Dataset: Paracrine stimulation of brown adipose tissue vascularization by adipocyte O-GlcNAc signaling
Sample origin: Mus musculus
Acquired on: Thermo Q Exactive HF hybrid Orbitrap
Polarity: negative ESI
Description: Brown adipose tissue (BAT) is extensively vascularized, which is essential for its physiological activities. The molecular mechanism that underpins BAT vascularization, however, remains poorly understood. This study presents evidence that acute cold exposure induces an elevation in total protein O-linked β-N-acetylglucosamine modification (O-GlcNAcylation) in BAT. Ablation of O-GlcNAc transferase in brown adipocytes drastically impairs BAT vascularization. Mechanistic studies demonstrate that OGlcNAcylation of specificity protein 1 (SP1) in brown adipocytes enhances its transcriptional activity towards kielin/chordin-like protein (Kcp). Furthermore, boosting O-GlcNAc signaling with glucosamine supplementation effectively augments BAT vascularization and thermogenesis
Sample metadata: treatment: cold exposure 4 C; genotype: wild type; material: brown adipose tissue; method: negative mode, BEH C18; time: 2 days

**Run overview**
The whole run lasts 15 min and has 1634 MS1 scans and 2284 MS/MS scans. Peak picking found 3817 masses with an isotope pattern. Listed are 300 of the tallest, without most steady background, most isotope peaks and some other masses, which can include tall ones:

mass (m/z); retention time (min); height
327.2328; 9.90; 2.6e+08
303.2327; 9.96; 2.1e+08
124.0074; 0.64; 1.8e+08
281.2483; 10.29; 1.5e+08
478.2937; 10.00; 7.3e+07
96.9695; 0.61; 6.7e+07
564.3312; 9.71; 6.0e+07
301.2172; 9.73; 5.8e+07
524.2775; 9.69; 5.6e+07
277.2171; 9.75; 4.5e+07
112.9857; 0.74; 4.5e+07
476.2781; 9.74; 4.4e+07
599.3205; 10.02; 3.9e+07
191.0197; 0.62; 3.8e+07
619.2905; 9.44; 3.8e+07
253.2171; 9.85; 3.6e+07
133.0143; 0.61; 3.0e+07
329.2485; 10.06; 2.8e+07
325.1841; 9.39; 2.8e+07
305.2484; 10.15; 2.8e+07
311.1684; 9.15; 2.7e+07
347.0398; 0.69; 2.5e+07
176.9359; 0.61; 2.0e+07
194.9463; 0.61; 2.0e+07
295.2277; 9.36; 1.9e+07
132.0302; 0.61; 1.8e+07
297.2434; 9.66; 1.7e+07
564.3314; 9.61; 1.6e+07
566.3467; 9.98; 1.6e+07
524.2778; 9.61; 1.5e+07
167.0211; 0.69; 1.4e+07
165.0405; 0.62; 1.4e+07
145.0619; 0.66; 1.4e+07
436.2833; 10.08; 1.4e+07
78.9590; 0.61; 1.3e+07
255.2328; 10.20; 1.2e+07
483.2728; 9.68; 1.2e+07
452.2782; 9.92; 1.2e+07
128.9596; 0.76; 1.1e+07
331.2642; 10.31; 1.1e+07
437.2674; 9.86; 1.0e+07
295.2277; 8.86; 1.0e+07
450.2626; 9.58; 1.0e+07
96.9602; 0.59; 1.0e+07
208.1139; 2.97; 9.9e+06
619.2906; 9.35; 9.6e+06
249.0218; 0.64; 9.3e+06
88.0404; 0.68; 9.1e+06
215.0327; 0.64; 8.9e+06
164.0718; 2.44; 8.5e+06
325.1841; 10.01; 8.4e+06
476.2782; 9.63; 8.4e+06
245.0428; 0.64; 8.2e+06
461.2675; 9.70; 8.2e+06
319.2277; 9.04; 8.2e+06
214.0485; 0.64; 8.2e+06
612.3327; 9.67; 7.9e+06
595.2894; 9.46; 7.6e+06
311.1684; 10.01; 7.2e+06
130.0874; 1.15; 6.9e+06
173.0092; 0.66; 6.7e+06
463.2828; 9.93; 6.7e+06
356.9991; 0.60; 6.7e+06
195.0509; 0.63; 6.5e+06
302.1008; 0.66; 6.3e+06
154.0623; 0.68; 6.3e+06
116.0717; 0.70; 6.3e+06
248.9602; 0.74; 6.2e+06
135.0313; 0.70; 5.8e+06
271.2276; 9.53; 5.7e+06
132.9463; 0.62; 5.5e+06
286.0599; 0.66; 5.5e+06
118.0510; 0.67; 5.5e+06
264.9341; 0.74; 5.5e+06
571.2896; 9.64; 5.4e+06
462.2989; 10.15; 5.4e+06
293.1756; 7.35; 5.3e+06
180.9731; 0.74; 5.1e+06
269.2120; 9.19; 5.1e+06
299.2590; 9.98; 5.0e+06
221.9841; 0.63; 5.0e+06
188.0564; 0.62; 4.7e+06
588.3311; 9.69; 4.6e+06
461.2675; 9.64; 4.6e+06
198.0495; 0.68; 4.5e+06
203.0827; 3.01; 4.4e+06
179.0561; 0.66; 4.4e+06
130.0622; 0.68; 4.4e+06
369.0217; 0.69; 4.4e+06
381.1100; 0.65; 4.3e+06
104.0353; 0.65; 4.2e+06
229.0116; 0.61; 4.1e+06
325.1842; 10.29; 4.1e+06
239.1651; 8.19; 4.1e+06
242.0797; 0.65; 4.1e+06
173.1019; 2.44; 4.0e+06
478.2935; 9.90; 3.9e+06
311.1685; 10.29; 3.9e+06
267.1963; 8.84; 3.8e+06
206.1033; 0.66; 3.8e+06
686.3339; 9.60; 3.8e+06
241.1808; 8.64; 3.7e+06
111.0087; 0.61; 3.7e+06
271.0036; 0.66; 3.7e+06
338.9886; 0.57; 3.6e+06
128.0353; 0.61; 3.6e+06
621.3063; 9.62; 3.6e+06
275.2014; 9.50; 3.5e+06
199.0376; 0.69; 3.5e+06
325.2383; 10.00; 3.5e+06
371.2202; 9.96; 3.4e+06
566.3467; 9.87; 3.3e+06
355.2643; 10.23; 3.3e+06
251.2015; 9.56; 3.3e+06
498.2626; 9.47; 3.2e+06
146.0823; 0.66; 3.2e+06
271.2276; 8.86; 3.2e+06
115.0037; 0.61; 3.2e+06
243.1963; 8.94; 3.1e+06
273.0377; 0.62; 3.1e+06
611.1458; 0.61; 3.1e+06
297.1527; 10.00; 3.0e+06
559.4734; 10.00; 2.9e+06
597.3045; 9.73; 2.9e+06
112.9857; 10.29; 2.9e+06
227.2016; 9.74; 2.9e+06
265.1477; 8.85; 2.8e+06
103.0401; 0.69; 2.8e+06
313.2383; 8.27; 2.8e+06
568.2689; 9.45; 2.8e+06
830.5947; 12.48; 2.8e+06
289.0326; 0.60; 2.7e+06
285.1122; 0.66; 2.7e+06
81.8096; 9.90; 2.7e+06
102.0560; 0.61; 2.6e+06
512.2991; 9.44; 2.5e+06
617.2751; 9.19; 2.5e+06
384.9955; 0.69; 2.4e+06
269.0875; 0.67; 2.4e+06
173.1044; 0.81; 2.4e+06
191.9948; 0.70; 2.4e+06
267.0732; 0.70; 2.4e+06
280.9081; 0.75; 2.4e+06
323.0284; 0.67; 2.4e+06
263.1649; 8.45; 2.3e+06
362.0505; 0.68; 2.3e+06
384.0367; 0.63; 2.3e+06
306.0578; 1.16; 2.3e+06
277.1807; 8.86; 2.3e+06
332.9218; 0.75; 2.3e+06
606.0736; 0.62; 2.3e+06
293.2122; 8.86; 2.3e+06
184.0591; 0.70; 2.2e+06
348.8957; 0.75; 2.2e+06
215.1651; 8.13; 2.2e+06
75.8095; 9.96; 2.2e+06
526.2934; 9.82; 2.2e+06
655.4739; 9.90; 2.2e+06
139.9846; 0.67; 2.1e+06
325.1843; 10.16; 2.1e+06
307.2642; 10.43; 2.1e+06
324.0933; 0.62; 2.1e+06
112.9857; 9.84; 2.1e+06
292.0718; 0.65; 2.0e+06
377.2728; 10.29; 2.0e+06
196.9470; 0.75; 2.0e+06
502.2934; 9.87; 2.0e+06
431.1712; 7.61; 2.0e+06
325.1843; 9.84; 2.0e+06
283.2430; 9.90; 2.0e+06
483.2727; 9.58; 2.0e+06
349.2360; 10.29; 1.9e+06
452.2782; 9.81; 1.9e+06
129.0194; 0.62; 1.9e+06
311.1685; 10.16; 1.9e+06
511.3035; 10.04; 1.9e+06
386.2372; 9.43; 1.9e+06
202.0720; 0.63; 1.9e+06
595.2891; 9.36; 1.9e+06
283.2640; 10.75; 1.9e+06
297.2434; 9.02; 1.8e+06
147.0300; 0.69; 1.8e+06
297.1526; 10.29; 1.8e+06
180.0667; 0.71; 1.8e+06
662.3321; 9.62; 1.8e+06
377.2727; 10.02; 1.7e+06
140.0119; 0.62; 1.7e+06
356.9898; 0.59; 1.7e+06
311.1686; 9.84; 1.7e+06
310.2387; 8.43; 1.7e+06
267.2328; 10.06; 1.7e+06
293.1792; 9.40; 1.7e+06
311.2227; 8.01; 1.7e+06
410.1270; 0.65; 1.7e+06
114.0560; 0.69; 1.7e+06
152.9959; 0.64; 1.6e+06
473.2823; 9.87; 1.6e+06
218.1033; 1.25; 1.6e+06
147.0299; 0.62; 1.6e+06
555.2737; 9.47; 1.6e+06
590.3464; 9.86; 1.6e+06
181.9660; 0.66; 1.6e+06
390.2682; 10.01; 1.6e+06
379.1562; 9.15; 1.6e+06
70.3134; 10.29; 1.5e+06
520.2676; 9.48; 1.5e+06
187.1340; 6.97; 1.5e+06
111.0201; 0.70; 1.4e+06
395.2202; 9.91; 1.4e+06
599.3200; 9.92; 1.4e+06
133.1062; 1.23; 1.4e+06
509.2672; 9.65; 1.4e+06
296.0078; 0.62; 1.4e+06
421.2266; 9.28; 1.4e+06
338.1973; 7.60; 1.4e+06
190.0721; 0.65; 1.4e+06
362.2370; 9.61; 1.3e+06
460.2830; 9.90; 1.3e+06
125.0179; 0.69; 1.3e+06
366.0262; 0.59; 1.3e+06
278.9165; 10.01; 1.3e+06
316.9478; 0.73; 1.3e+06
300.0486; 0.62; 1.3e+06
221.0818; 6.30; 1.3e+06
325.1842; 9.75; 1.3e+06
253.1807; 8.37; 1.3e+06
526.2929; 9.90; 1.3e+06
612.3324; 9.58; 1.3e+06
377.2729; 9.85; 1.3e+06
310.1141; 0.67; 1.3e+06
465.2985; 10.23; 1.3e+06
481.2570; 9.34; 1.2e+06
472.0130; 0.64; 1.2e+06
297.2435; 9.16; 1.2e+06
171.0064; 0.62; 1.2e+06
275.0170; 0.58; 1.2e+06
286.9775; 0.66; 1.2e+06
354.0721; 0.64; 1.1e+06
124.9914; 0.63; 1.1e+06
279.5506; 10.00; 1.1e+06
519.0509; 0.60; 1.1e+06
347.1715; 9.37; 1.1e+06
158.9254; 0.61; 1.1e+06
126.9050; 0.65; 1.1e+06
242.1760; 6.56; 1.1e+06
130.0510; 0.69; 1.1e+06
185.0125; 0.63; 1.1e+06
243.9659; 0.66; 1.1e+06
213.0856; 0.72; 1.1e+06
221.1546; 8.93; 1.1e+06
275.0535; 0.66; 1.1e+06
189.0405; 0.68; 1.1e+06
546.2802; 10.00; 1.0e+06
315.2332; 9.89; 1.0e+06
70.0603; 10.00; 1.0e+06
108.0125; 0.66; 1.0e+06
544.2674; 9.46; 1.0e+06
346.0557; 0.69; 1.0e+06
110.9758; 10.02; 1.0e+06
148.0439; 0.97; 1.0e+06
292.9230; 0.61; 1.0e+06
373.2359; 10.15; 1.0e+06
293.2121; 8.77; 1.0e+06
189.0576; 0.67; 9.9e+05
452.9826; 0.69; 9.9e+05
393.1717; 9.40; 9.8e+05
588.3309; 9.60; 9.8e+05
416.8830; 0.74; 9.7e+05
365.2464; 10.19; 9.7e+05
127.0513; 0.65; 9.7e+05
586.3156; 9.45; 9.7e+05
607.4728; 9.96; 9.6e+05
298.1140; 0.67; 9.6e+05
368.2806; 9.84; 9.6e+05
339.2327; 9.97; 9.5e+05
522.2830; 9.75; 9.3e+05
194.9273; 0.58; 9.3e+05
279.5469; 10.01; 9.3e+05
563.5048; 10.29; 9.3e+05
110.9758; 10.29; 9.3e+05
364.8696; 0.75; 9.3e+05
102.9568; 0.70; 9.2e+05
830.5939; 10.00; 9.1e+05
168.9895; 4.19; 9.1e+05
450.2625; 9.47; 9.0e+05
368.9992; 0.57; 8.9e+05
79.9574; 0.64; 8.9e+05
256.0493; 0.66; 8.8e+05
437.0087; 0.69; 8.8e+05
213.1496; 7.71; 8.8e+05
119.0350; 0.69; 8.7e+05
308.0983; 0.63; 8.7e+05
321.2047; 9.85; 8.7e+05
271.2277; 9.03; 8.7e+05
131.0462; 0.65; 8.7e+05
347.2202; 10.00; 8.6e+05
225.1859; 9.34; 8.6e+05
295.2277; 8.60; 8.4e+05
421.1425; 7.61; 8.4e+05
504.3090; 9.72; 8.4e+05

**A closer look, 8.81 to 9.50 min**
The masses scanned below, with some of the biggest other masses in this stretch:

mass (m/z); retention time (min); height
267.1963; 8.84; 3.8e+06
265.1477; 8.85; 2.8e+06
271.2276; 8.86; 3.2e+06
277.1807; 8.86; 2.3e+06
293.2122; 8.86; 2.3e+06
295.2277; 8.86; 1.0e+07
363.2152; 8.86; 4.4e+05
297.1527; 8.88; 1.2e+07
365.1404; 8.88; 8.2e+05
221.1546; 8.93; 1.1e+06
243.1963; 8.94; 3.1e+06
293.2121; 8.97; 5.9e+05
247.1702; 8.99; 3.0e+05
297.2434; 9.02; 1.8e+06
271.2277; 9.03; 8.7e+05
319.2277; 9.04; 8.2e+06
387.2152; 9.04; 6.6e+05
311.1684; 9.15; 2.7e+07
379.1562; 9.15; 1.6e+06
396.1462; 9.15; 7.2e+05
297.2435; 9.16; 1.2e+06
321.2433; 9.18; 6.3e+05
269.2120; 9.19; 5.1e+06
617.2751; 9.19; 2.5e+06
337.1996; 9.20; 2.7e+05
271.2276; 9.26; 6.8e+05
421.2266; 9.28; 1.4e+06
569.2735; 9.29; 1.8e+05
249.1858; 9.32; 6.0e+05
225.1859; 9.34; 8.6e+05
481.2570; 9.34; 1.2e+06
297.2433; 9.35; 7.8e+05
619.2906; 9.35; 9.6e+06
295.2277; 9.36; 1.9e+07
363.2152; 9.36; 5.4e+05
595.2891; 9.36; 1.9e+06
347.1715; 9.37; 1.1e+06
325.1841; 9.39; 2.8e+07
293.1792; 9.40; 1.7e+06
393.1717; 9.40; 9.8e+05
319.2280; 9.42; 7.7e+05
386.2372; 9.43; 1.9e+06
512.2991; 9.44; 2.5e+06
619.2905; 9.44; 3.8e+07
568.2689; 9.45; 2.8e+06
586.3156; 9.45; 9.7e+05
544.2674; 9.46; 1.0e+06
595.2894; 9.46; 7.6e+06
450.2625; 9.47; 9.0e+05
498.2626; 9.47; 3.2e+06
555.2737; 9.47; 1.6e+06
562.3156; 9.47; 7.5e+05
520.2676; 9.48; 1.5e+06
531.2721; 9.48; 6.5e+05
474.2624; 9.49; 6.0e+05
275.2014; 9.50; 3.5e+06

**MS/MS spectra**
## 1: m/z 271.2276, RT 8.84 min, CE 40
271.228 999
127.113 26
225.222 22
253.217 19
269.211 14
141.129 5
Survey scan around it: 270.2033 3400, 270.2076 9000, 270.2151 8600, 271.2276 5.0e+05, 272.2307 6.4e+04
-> The ion is C16H31O3-. (p = 1.00). Class: Fatty Acyls.
Assigned peaks:
  m/z 127.113 C8H15O-
  m/z 141.129 C9H17O-
  m/z 225.222 C15H29O-
  m/z 253.217 C16H29O2-
  m/z 271.228 precursor

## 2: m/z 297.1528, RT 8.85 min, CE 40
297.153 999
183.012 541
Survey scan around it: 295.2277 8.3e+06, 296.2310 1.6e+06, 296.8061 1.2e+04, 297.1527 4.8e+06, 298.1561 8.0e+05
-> The ion is C16H25O3S-. (p = 1.00). Class: Benzene and substituted derivatives.
Assigned peaks:
  m/z 183.012 C8H7O3S-
  m/z 297.153 precursor

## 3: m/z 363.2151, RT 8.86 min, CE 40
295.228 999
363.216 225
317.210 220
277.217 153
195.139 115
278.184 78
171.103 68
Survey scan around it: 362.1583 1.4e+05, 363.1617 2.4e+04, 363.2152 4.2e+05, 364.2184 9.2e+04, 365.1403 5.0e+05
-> The ion is C19H32NaO5-. (p = 0.98). Class: Fatty Acyls. This ion alone may not settle the call.
Assigned peaks:
  m/z 171.103 C9H15O3-
  m/z 195.139 C12H19O2-
  m/z 277.217 C18H29O2-
  m/z 295.228 C18H31O3-
  m/z 317.210 C18H30NaO3-
  m/z 363.216 precursor

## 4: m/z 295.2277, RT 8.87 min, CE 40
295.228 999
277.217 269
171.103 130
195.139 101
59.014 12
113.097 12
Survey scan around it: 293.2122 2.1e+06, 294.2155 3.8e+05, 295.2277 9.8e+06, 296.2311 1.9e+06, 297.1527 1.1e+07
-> The ion is C18H31O3-. (p = 1.00). Class: Fatty Acyls.
Assigned peaks:
  m/z 59.014 C2H3O2-
  m/z 113.097 C7H13O-
  m/z 171.103 C9H15O3-
  m/z 195.139 C12H19O2-
  m/z 277.217 C18H29O2-
  m/z 295.228 precursor

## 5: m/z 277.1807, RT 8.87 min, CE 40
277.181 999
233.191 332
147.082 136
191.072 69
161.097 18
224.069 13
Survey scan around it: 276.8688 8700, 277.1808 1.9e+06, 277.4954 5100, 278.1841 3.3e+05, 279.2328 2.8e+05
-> Likely formula C17H26O3 ([M-H]-, ion C17H25O3-). (p = 1.00). Class: Benzene and substituted derivatives.
Assigned peaks:
  m/z 147.082 C10H11O-
  m/z 161.097 C11H13O-
  m/z 191.072 C11H11O3-
  m/z 233.191 C16H25O-
  m/z 277.181 precursor

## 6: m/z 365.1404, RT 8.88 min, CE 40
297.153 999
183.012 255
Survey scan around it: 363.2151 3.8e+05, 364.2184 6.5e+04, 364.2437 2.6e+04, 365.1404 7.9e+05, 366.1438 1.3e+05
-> Likely formula C16H26O3S ([M-H+HCOONa]-, ion C17H26NaO5S-). (p = 0.93). Class: Benzene and substituted derivatives. This ion alone may not settle the call.
Assigned peaks:
  m/z 183.012 C8H7O3S-
  m/z 297.153 C16H25O3S-

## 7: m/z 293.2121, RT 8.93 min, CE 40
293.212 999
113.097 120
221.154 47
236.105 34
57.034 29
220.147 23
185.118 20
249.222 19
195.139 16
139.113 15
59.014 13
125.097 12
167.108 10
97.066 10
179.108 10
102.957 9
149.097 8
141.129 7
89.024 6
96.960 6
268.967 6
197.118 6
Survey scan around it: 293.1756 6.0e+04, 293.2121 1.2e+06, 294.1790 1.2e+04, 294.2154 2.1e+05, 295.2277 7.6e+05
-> [M-H]- of C18H30O3. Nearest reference: FA 18:3;O; the fit is partial. (fatty acid).
Assigned peaks:
  m/z 113.097 C7H13O-
  m/z 139.113 C9H15O-
  m/z 149.097 C10H13O-
  m/z 167.108 C10H15O2-
  m/z 179.108 C11H15O2-
  m/z 195.139 C12H19O2-
  m/z 220.147 C14H20O2-•
  m/z 221.154 C14H21O2-
  m/z 249.222 C17H29O-
  m/z 293.212 precursor

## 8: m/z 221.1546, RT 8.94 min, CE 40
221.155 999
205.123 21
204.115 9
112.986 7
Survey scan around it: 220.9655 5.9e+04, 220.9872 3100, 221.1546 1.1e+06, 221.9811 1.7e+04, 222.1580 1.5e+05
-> The ion is C14H21O2-. May be an in-source fragment. (p = 1.00).
Assigned peaks:
  m/z 205.123 C13H17O2-
  m/z 221.155 precursor

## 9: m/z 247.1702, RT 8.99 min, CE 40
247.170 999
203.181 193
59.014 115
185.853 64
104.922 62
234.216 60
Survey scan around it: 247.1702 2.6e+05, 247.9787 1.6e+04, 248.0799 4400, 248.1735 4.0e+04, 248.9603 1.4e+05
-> The ion is C16H23O2-. (p = 0.98).
Assigned peaks:
  m/z 59.014 C2H3O2-
  m/z 203.181 C15H23-
  m/z 247.170 precursor

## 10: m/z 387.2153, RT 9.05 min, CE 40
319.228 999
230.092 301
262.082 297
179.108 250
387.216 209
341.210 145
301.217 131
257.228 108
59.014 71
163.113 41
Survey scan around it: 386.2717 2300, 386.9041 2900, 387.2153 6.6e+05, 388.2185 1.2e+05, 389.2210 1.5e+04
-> The ion is C21H32NaO5-. (p = 0.98). Class: Fatty Acyls. This ion alone may not settle the call.
Assigned peaks:
  m/z 59.014 C2H3O2-
  m/z 163.113 C11H15O-
  m/z 179.108 C11H15O2-
  m/z 230.092 C12H15NaO3-•
  m/z 257.228 C19H29-
  m/z 262.082 C12H15NaO5-•
  m/z 301.217 C20H29O2-
  m/z 319.228 C20H31O3-
  m/z 341.210 C20H30NaO3-
  m/z 387.216 precursor

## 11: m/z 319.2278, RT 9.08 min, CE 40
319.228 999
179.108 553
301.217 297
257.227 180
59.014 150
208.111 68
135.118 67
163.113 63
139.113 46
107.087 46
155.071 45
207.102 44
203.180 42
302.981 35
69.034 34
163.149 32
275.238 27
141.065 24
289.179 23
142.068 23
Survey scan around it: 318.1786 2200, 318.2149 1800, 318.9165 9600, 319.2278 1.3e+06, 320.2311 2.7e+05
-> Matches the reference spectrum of FA 20:4;O: C20H32O3, ion [M-H]-. Only the carbons, unsaturation and extra oxygens of the chain are known. Belongs to fatty acid.
Assigned peaks:
  m/z 59.014 C2H3O2-
  m/z 69.034 C4H5O-
  m/z 107.087 C8H11-
  m/z 135.118 C10H15-
  m/z 139.113 C9H15O-
  m/z 163.113 C11H15O-
  m/z 163.149 C12H19-
  m/z 179.108 C11H15O2-
  m/z 203.180 C15H23-
  m/z 207.102 C12H15O3-
  m/z 208.111 C12H16O3-•
  m/z 257.227 C19H29-
  m/z 275.238 C19H31O-
  m/z 301.217 C20H29O2-
  m/z 319.228 precursor

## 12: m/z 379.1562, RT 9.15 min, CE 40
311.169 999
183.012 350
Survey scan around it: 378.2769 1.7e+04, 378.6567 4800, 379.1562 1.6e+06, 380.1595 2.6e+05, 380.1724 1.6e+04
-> Likely formula C17H28O3S ([M-H+HCOONa]-, ion C18H28NaO5S-). (p = 0.93). Class: Benzene and substituted derivatives. This ion alone may not settle the call.
Assigned peaks:
  m/z 183.012 C8H7O3S-
  m/z 311.169 C17H27O3S-

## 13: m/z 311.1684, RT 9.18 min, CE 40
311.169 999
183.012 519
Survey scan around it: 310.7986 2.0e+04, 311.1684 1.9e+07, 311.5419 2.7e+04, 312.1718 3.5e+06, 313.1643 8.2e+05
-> Comes out with scan 12, and together they fit one molecule, C17H28O3S, as [M-H+HCOONa]- there and [M-H]- here. So this ion is probably C17H27O3S-.
Assigned peaks:
  m/z 183.012 C8H7O3S-
  m/z 311.169 precursor

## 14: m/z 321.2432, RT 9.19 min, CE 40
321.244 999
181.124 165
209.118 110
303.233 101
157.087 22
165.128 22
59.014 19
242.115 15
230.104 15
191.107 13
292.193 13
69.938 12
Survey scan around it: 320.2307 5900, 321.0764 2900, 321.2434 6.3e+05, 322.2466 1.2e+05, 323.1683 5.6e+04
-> Tentative: FA 20:3;O (C20H34O3, [M-H]-). Only the carbons, unsaturation and extra oxygens of the chain are known. (fatty acid).
Assigned peaks:
  m/z 59.014 C2H3O2-
  m/z 165.128 C11H17O-
  m/z 181.124 C11H17O2-
  m/z 191.107 C12H15O2-
  m/z 209.118 C12H17O3-
  m/z 303.233 C20H31O2-
  m/z 321.244 precursor

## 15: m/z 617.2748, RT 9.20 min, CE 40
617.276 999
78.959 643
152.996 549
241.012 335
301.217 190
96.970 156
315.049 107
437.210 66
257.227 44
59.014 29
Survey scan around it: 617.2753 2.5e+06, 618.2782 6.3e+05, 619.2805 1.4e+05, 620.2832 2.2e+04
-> lysophosphatidylinositol; LPI 20:5; C29H47O12P; [M-H]-. The chain is known only by its carbons and double bonds.
Assigned peaks:
  m/z 59.014 C2H3O2-
  m/z 78.959 O3P-
  m/z 96.970 H2O4P-
  m/z 152.996 C3H6O5P-
  m/z 241.012 C6H10O8P-
  m/z 257.227 C19H29-
  m/z 301.217 C20H29O2-
  m/z 315.049 C9H16O10P-
  m/z 437.210 C23H34O6P-
  m/z 617.276 precursor

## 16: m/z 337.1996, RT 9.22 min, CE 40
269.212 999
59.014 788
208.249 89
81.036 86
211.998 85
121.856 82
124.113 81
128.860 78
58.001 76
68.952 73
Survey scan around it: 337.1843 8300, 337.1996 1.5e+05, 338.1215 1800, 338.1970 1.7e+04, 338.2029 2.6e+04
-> The ion is C17H30NaO5-. This ion alone may not settle the call. (p = 0.90).
Assigned peaks:
  m/z 59.014 C2H3O2-
  m/z 81.036 C5H5O-
  m/z 269.212 C16H29O3-

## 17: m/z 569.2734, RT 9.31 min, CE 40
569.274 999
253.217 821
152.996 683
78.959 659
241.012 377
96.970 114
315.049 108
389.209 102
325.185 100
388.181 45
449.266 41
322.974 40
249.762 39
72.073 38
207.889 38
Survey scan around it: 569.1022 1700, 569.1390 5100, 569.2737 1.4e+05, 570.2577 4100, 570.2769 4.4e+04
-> LPI 16:1, C25H47O12P, [M-H]-; lysophosphatidylinositol by its class-specific fragments. The chain is known only by its carbons and double bonds.
Assigned peaks:
  m/z 78.959 O3P-
  m/z 96.970 H2O4P-
  m/z 152.996 C3H6O5P-
  m/z 241.012 C6H10O8P-
  m/z 253.217 C16H29O2-
  m/z 315.049 C9H16O10P-
  m/z 389.209 C19H34O6P-
  m/z 569.274 precursor

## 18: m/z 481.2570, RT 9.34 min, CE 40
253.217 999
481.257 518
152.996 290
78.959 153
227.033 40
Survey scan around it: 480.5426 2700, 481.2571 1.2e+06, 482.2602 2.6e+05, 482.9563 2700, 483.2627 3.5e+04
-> lysophosphatidylglycerol; LPG 16:1; C22H43O9P; [M-H]-.
Assigned peaks:
  m/z 78.959 O3P-
  m/z 152.996 C3H6O5P-
  m/z 227.033 C6H12O7P-
  m/z 253.217 C16H29O2-
  m/z 481.257 precursor

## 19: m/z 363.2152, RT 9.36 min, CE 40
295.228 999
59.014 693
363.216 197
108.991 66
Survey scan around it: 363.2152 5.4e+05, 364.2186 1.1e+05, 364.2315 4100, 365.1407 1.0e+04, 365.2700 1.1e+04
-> The ion is C19H32NaO5-. This ion alone may not settle the call. (p = 0.96).
Assigned peaks:
  m/z 59.014 C2H3O2-
  m/z 108.991 C3H2NaO3-
  m/z 295.228 C18H31O3-
  m/z 363.216 precursor

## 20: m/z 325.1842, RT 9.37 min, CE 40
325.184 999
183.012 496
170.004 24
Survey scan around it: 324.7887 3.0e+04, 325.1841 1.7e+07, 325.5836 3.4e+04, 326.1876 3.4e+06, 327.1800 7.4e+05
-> The ion is C18H29O3S-. (p = 1.00). Class: Benzene and substituted derivatives.
Assigned peaks:
  m/z 183.012 C8H7O3S-
  m/z 325.184 precursor

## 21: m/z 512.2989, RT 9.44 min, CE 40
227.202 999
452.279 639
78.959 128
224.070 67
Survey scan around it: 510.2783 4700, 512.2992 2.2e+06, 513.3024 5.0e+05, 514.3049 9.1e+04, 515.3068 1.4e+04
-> Level 3: LPC 14:0 | C22H46NO7P | [M+HCOO]-. The spectrum gives chain length, not branching or attachment site.
Assigned peaks:
  m/z 78.959 O3P-
  m/z 224.070 C7H15NO5P-
  m/z 227.202 C14H27O2-
  m/z 452.279 C21H43NO7P-

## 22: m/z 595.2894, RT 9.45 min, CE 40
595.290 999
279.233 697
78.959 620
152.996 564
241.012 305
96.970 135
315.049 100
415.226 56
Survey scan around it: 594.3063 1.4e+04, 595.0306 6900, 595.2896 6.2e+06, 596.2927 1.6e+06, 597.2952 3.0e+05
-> Fragments are those of a lysophosphatidylinositol. Mass fits LPI 18:2, C27H49O12P, as [M-H]-. Double-bond position and branching are not determined.
Assigned peaks:
  m/z 78.959 O3P-
  m/z 96.970 H2O4P-
  m/z 152.996 C3H6O5P-
  m/z 241.012 C6H10O8P-
  m/z 279.233 C18H31O2-
  m/z 315.049 C9H16O10P-
  m/z 415.226 C21H36O6P-
  m/z 595.290 precursor

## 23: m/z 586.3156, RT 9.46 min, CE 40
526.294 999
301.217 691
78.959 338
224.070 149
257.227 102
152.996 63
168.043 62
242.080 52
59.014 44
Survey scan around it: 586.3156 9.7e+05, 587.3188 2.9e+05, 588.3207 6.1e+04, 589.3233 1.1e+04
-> lysophosphatidylcholine; LPC 20:5; C28H48NO7P; [M+HCOO]-. Double-bond position and branching are not determined.
Assigned peaks:
  m/z 59.014 C2H3O2-
  m/z 78.959 O3P-
  m/z 152.996 C3H6O5P-
  m/z 168.043 C4H11NO4P-
  m/z 224.070 C7H15NO5P-
  m/z 242.080 C7H17NO6P-
  m/z 257.227 C19H29-
  m/z 301.217 C20H29O2-
  m/z 526.294 C27H45NO7P-

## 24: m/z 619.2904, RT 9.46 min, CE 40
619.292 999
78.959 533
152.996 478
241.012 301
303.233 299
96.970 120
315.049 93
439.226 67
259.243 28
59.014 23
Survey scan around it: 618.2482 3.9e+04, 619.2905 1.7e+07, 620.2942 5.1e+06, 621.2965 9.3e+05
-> Level 3: LPI 20:4 | C29H49O12P | [M-H]-.
Assigned peaks:
  m/z 59.014 C2H3O2-
  m/z 78.959 O3P-
  m/z 96.970 H2O4P-
  m/z 152.996 C3H6O5P-
  m/z 241.012 C6H10O8P-
  m/z 259.243 C19H31-
  m/z 303.233 C20H31O2-
  m/z 315.049 C9H16O10P-
  m/z 439.226 C23H36O6P-
  m/z 619.292 precursor

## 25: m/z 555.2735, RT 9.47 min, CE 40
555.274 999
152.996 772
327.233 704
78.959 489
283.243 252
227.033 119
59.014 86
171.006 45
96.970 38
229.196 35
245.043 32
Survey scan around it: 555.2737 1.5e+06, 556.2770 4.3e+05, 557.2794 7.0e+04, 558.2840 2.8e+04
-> [M-H]- of LPG 22:6, C28H45O9P (rule-based lipid annotation). The chain is known only by its carbons and double bonds.
Assigned peaks:
  m/z 59.014 C2H3O2-
  m/z 78.959 O3P-
  m/z 96.970 H2O4P-
  m/z 152.996 C3H6O5P-
  m/z 171.006 C3H8O6P-
  m/z 227.033 C6H12O7P-
  m/z 229.196 C17H25-
  m/z 245.043 C6H14O8P-
  m/z 283.243 C21H31-
  m/z 327.233 C22H31O2-
  m/z 555.274 precursor

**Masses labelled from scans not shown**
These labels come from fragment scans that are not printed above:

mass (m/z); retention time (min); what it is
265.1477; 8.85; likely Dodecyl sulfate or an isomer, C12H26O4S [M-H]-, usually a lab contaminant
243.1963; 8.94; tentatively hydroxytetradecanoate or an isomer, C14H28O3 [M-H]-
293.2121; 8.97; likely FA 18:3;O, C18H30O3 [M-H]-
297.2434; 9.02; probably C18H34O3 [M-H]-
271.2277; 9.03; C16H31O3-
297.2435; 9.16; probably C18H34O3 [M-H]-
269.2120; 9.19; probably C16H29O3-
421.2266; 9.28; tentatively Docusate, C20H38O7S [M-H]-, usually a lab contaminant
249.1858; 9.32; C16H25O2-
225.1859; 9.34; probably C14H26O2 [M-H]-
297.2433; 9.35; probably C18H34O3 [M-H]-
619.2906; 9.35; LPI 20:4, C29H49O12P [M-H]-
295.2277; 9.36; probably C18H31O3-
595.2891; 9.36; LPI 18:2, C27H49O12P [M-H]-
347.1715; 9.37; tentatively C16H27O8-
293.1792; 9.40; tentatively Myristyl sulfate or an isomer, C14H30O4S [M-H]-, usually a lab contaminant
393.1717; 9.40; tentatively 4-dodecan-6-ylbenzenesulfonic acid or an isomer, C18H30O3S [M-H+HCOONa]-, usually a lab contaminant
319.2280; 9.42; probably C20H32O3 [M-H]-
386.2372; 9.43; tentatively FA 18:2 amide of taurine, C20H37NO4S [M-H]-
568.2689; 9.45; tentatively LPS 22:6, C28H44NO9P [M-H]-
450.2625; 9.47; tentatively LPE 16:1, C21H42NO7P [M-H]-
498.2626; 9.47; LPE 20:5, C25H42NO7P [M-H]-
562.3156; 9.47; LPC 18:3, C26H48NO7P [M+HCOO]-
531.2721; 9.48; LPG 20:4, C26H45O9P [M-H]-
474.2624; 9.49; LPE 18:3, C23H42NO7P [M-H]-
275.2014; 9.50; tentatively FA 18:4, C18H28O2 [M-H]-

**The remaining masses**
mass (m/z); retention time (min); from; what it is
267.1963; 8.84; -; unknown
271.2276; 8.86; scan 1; C16H31O3-
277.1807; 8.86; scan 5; probably C17H26O3 [M-H]-
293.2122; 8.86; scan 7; tentatively FA 18:3;O or an isomer, C18H30O3 [M-H]-
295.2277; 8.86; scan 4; C18H31O3-
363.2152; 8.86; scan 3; probably C19H32NaO5-
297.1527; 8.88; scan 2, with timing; probably [M-H]- of the molecule that gives 365.1404 (C16H26O3S)
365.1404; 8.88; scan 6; probably C16H26O3S [M-H+HCOONa]-
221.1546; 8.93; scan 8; C14H21O2-
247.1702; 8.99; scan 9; C16H23O2-
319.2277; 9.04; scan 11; putatively FA 20:4;O, C20H32O3 [M-H]-
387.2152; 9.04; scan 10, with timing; probably [M-H+HCOONa]- of the molecule that gives 319.2277 (putatively FA 20:4;O)
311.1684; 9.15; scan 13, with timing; probably [M-H]- of the molecule that gives 379.1562 (C17H28O3S)
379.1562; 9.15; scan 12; probably C17H28O3S [M-H+HCOONa]-
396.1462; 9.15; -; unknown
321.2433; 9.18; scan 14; tentatively FA 20:3;O or an isomer, C20H34O3 [M-H]-
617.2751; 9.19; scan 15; LPI 20:5, C29H47O12P [M-H]-
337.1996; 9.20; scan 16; probably C17H30NaO5-
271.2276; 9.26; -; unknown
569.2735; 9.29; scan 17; LPI 16:1, C25H47O12P [M-H]-
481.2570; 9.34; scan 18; LPG 16:1, C22H43O9P [M-H]-
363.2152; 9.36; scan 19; probably C19H32NaO5-
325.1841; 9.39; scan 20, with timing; probably [M-H]- of the molecule that gives 393.1717 (tentatively 4-dodecan-6-ylbenzenesulfonic acid or an isomer), usually a lab contaminant
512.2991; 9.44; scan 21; LPC 14:0, C22H46NO7P [M+HCOO]-
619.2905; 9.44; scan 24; LPI 20:4, C29H49O12P [M-H]-
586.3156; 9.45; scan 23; LPC 20:5, C28H48NO7P [M+HCOO]-
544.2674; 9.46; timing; probably [M+HCOO]- of the molecule that gives 498.2626 (LPE 20:5)
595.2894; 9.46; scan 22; LPI 18:2, C27H49O12P [M-H]-
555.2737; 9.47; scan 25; LPG 22:6, C28H45O9P [M-H]-
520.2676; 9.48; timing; probably [M+HCOO]- of the molecule that gives 474.2624 (LPE 18:3)

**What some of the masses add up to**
- At 8.88 min, 2 masses probably come from one molecule, C16H26O3S: 365.1404 [M-H+HCOONa]- and 297.1527 [M-H]-.
- At 9.04 min, 2 masses probably come from one molecule, putatively FA 20:4;O (C20H32O3): 319.2277 [M-H]- and 387.2152 [M-H+HCOONa]-.
- At 9.15 min, 2 masses probably come from one molecule, C17H28O3S: 379.1562 [M-H+HCOONa]- and 311.1684 [M-H]-.
- At 9.40 min, 2 masses probably come from one molecule, tentatively 4-dodecan-6-ylbenzenesulfonic acid or an isomer (C18H30O3S), usually a lab contaminant: 393.1717 [M-H+HCOONa]- and 325.1841 [M-H]-.
- At 9.47 min, 2 masses probably come from one molecule, LPE 20:5 (C25H42NO7P): 498.2626 [M-H]- and 544.2674 [M+HCOO]-.
- At 9.49 min, 2 masses probably come from one molecule, LPE 18:3 (C23H42NO7P): 474.2624 [M-H]- and 520.2676 [M+HCOO]-.